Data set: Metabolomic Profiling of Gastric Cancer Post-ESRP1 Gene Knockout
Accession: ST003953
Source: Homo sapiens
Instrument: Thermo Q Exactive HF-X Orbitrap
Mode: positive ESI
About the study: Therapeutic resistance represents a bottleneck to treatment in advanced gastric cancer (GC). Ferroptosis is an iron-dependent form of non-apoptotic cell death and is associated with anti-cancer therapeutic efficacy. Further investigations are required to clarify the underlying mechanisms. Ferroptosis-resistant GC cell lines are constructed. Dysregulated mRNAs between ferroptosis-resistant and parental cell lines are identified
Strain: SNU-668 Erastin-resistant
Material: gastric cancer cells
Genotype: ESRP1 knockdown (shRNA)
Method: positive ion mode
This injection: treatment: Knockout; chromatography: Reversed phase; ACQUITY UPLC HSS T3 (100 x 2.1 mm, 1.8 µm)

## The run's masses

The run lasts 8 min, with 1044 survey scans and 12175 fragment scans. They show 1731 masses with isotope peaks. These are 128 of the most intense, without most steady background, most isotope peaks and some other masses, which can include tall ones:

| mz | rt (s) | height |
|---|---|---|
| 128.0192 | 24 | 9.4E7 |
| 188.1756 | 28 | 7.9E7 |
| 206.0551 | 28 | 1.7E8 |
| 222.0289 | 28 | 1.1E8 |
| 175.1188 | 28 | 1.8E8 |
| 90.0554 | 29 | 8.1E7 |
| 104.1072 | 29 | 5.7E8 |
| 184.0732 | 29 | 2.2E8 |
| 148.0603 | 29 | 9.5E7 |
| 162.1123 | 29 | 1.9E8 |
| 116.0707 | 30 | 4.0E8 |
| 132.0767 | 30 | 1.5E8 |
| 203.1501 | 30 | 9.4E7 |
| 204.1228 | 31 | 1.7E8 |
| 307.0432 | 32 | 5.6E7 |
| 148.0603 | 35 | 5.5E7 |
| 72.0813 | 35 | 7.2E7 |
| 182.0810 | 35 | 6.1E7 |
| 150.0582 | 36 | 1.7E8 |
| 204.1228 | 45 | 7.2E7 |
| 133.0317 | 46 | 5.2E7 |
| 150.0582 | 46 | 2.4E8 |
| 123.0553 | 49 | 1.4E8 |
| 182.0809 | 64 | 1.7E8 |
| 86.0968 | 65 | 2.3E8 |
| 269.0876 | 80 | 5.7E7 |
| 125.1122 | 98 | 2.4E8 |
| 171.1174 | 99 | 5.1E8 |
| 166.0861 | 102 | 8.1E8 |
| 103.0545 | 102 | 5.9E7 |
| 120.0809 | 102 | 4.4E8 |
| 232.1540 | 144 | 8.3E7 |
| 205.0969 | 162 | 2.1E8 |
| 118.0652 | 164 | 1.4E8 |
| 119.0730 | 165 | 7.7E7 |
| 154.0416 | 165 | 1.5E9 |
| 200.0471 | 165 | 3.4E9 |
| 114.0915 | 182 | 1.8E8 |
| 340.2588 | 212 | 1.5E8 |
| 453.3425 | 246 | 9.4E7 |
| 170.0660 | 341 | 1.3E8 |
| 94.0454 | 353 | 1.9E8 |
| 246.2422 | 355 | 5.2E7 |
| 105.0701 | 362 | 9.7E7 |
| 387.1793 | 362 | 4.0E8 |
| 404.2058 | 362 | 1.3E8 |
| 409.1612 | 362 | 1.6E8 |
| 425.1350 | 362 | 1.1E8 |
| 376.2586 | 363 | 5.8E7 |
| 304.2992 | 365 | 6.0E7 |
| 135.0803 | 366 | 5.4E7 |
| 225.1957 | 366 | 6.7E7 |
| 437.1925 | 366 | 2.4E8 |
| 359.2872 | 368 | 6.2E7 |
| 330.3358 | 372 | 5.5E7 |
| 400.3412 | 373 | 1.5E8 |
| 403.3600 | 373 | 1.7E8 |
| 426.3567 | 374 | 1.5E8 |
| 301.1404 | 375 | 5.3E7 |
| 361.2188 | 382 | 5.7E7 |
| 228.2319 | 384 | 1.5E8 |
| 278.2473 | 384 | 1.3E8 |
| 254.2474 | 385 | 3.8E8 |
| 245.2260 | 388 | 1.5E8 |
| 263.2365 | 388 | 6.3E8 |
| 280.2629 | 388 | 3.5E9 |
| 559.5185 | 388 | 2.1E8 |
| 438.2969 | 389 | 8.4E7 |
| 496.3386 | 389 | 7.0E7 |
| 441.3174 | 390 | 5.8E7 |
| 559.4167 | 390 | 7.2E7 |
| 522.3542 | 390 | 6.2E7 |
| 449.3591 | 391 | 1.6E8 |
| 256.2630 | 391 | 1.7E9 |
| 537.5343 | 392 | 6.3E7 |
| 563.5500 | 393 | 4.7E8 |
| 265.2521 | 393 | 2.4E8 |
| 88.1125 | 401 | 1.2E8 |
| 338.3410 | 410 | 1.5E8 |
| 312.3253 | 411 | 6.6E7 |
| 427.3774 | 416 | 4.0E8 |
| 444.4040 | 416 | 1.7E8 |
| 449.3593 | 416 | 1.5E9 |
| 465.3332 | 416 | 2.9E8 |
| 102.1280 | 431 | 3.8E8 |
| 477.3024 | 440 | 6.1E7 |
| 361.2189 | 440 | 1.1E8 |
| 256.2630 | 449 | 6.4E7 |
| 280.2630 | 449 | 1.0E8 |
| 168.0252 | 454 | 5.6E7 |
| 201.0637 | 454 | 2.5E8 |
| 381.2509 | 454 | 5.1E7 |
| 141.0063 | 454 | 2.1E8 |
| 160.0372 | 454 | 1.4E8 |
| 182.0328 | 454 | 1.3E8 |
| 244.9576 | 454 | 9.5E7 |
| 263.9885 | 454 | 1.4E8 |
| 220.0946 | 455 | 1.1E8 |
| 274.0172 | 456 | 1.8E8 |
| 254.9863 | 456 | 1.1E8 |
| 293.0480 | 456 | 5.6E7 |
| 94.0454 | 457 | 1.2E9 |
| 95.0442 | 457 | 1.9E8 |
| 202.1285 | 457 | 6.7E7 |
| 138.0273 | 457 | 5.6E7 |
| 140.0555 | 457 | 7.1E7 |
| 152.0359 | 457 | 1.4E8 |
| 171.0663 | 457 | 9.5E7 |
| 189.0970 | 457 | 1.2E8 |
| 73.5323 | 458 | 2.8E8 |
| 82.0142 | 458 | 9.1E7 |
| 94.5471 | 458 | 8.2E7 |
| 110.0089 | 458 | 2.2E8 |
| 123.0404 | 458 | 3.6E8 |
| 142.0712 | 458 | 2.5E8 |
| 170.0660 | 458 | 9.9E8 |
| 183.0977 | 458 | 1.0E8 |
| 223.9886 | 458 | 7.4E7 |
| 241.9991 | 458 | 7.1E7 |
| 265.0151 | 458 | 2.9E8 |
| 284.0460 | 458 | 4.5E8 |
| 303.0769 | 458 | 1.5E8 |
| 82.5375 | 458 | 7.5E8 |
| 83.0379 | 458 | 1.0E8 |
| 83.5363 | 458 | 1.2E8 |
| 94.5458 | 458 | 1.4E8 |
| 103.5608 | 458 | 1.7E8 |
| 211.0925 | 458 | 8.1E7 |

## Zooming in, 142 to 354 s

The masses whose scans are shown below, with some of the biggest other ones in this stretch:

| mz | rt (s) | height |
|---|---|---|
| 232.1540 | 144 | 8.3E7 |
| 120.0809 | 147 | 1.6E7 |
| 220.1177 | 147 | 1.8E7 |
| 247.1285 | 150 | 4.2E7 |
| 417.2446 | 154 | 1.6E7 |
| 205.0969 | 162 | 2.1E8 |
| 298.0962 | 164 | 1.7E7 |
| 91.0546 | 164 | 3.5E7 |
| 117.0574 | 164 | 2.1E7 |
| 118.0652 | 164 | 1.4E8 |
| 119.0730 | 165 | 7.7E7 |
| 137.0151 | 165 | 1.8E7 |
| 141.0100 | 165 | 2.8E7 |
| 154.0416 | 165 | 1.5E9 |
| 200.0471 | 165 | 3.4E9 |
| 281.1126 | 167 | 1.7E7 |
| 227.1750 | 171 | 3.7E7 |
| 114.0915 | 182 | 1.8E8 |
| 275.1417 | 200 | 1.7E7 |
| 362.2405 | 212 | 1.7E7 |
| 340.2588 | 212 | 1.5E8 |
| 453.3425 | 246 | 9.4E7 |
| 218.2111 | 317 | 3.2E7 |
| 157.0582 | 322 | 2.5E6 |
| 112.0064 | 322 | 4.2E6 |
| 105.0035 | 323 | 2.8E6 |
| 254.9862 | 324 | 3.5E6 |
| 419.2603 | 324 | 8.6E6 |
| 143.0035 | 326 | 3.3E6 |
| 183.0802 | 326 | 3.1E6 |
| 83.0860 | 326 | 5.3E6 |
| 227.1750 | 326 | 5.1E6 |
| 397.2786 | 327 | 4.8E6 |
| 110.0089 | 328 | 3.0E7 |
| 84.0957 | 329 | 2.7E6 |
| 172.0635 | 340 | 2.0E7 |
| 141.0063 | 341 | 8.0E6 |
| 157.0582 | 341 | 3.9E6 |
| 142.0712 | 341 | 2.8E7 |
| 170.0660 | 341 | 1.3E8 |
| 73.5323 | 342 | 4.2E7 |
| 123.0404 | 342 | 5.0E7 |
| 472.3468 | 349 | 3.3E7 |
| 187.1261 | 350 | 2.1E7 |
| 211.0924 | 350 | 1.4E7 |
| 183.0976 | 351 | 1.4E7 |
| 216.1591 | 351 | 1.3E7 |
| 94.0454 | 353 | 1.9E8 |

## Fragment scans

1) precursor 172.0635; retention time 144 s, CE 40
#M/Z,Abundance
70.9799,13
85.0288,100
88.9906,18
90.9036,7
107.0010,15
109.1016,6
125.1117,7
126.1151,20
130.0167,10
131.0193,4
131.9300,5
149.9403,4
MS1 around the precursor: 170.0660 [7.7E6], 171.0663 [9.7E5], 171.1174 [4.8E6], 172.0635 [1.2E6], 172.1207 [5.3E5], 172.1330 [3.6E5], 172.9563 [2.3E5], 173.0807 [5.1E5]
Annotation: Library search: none. Formula: undetermined. Mass differences fit C3H6 to 130.0167. Small ions: 109.1016 C8H13+.

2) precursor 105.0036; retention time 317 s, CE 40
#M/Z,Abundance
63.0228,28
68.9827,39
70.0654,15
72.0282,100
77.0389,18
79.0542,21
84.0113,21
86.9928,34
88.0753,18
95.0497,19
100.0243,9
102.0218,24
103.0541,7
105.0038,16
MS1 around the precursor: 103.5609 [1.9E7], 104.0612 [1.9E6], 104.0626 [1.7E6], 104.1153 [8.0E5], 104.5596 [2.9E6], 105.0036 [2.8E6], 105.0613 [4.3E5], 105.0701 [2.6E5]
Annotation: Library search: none. Formula: undetermined. Mass differences fit H2O to 86.9928, 2 H2O to 68.9827. The spectrum may be mixed.

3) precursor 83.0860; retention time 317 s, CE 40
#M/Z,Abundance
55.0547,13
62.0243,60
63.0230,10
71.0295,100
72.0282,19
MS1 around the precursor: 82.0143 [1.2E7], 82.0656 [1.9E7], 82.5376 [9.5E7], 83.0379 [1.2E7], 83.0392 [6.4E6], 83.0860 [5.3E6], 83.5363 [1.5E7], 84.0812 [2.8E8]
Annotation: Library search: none. Formula: undetermined. Small ions: 55.0547 C4H7+. The spectrum may be mixed.

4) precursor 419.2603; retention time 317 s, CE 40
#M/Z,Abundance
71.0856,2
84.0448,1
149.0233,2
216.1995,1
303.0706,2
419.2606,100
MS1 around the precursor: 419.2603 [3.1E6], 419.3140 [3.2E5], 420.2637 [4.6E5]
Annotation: Tentative composition C19H40NaO8+. Another ion of the same compound would help confirm this.

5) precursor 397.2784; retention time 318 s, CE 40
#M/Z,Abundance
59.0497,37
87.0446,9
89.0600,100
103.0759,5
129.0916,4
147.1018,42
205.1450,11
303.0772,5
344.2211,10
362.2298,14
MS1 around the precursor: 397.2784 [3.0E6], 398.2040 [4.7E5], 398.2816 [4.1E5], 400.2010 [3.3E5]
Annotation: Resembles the [M+H]+ spectrum of PPG (7) (CC(O)COC(C)COC(C)COC(C)COC(C)COC(C)COC(C)CO, m/z 425.3109); the precursor differs by -C2H4. That gives C19H40O8 ([M+H]+). Treat the relationship as a lead only.
Peaks: m/z 147.1018 C7H15O3+; m/z 129.0916 C7H13O2+; m/z 89.0600 C4H9O2+; m/z 59.0497 C3H7O+

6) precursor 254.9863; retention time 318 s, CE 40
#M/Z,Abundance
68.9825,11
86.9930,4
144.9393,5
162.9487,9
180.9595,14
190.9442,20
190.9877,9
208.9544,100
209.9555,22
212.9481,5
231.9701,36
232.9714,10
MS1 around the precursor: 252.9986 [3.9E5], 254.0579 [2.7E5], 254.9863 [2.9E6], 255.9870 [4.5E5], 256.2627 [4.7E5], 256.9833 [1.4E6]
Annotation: Reads as inorganic or metal-containing ion. (p = 0.80)

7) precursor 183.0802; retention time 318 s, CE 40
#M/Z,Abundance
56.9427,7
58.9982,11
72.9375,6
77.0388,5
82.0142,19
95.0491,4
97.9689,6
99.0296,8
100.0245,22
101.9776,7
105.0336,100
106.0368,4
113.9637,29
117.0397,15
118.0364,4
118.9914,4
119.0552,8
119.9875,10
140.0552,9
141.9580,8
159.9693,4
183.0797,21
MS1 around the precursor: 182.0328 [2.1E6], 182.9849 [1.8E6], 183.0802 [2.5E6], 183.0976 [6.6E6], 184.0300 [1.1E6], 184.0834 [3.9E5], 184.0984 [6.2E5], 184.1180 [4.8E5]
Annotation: [M+H]+ of C13H10O, probably Benzophenone, O=C(c1ccccc1)c1ccccc1. The spectrum may be mixed.

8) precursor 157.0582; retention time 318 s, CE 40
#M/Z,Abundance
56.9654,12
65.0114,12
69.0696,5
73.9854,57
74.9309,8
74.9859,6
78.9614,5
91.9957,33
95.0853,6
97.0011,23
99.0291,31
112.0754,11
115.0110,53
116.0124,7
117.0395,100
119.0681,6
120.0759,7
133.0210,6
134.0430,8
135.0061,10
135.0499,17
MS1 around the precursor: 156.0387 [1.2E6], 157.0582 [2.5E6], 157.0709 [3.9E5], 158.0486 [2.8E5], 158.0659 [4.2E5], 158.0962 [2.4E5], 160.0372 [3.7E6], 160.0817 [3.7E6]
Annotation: Probably not a sample metabolite as such: magnesium adduct ion, MgC5H11NO3+. (p = 0.92)

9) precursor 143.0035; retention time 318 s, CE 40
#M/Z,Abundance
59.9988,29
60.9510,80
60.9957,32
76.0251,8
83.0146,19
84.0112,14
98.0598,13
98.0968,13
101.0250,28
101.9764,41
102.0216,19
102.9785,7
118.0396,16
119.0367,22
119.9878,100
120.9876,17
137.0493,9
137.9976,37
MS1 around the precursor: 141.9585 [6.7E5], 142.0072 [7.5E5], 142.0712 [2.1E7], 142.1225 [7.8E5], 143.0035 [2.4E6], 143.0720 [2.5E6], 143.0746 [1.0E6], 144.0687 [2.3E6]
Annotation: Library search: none. Formula: undetermined. The spectrum may be mixed.

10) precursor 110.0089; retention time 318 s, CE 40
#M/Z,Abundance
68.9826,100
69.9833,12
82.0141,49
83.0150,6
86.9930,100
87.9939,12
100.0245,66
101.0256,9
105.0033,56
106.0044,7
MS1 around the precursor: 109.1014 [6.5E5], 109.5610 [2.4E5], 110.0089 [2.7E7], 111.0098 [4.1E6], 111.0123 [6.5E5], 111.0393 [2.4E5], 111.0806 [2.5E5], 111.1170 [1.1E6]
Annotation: Probably not a sample metabolite as such: magnesium adduct ion, MgC3H4NO2+. (p = 0.96)

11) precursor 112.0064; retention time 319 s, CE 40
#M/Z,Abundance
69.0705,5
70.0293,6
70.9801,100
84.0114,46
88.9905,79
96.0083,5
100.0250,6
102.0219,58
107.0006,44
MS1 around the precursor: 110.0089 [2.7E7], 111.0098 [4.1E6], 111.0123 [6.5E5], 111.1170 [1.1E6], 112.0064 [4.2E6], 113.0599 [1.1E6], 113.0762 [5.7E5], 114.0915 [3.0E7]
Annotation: Probably not a sample metabolite as such: calcium adduct ion, CaC3H6NO+. (p = 0.65)

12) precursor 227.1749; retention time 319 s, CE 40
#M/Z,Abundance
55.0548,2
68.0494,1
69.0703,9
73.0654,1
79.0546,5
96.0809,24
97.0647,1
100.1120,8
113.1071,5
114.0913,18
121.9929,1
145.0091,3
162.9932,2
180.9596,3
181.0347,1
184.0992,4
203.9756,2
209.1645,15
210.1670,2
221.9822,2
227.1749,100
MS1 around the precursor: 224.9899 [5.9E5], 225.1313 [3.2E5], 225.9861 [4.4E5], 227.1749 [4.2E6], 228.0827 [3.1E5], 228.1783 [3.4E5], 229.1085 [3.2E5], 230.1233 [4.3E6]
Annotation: Ion formula C12H23N2O2+; adduct and structure open. (p = 0.99).
Peaks: m/z 227.1749 precursor; m/z 209.1645 C12H21N2O+ (loss of H2O); m/z 114.0913 C6H12NO+; m/z 113.1071 C6H13N2+; m/z 100.1120 C6H14N+; m/z 97.0647 C6H9O+; m/z 96.0809 C6H10N+; m/z 79.0546 C6H7+; m/z 73.0654 C4H9O+; m/z 69.0703 C5H9+; m/z 68.0494 C4H6N+; m/z 55.0548 C4H7+

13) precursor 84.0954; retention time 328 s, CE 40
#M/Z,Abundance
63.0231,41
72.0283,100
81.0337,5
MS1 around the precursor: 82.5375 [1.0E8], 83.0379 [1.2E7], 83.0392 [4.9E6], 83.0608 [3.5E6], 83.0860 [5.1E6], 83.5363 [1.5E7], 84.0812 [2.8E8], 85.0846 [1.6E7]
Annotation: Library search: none. Formula: undetermined. The spectrum may be mixed.

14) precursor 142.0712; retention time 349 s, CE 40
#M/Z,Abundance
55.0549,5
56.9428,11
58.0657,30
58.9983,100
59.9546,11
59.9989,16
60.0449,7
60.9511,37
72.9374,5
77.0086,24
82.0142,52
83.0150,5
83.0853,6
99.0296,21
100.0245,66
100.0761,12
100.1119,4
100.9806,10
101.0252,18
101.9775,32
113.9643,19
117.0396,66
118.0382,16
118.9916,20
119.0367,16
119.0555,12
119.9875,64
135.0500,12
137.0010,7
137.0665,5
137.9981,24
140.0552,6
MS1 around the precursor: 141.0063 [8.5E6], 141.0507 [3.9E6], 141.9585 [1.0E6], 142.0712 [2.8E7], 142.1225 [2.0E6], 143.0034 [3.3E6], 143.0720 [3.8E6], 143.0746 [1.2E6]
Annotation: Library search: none. Formula: undetermined. Mass differences fit C3H6 to 100.0245.

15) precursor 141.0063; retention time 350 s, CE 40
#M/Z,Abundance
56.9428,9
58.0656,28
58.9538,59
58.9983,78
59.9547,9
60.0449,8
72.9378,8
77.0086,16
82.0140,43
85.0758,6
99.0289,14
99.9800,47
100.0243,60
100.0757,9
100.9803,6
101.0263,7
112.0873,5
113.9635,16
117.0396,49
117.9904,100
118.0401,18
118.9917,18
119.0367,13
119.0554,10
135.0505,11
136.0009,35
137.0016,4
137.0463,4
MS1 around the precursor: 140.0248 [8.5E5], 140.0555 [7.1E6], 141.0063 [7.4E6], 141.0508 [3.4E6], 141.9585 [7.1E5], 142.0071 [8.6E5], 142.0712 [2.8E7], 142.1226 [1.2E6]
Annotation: Probably not a sample metabolite as such: magnesium adduct ion, MgC4H6N2Cl+. (p = 0.73)

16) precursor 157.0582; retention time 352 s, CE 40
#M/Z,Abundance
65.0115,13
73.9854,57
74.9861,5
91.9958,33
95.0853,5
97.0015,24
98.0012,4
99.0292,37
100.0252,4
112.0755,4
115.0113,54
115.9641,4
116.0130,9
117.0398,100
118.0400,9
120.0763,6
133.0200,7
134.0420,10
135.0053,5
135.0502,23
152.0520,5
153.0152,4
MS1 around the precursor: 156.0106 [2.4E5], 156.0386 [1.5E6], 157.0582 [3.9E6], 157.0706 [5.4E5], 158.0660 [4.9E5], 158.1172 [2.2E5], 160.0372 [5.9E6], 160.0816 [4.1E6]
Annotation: Probably not a sample metabolite as such: magnesium adduct ion, MgC5H11NO3+. (p = 0.92)

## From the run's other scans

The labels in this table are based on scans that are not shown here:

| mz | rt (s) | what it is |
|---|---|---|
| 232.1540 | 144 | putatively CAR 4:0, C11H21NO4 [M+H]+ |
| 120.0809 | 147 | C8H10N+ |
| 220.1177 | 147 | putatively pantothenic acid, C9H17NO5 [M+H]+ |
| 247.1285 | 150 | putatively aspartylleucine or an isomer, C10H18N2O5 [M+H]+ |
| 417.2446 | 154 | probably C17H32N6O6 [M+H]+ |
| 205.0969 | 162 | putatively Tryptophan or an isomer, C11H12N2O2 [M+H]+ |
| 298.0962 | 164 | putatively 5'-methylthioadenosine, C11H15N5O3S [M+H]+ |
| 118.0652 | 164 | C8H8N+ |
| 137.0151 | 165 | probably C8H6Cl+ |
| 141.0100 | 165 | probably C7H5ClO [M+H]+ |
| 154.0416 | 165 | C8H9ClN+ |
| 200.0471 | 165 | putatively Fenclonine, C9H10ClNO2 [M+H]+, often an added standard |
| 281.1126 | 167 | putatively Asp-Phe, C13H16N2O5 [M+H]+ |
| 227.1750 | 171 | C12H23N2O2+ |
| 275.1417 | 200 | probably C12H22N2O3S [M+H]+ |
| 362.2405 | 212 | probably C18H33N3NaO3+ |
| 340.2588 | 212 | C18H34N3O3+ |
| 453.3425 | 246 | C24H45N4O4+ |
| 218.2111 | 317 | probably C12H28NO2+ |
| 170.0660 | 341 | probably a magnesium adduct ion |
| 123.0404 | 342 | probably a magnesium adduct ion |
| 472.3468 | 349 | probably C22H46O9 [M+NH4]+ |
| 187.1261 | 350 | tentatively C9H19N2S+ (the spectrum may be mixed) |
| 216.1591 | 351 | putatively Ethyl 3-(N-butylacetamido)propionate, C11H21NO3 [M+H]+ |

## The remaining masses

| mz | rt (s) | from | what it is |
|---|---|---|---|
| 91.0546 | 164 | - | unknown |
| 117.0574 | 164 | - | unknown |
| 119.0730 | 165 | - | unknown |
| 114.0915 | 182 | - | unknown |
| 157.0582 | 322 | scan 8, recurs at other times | probably a magnesium adduct ion (perhaps background, or a peak's tail) |
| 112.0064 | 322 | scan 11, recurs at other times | probably a calcium adduct ion (perhaps background, or a peak's tail) |
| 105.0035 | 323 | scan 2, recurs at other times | unknown (perhaps background, or a peak's tail) |
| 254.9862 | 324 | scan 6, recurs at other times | probably an inorganic or metal-containing ion (perhaps background, or a peak's tail) |
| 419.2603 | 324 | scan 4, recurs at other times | tentatively C19H40NaO8+ (perhaps background, or a peak's tail) |
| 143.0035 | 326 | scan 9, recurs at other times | unknown (perhaps background, or a peak's tail) |
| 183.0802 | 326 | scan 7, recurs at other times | likely Benzophenone, C13H10O [M+H]+ (the spectrum may be mixed), usually a lab contaminant (perhaps background, or a peak's tail) |
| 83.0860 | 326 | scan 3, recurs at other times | unknown (perhaps background, or a peak's tail) |
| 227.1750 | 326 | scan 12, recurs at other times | C12H23N2O2+ (perhaps background, or a peak's tail) |
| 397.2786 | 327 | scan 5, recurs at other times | probably C19H40O8 [M+H]+ (perhaps background, or a peak's tail) |
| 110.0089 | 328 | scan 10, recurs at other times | probably a magnesium adduct ion (perhaps background, or a peak's tail) |
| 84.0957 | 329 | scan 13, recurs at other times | unknown (perhaps background, or a peak's tail) |
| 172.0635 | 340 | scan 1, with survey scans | probably an isotope peak of 170.0660 |
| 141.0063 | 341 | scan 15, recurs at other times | probably a magnesium adduct ion (perhaps background, or a peak's tail) |
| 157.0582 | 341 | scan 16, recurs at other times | probably a magnesium adduct ion (perhaps background, or a peak's tail) |
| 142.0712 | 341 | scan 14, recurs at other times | unknown (perhaps background, or a peak's tail) |
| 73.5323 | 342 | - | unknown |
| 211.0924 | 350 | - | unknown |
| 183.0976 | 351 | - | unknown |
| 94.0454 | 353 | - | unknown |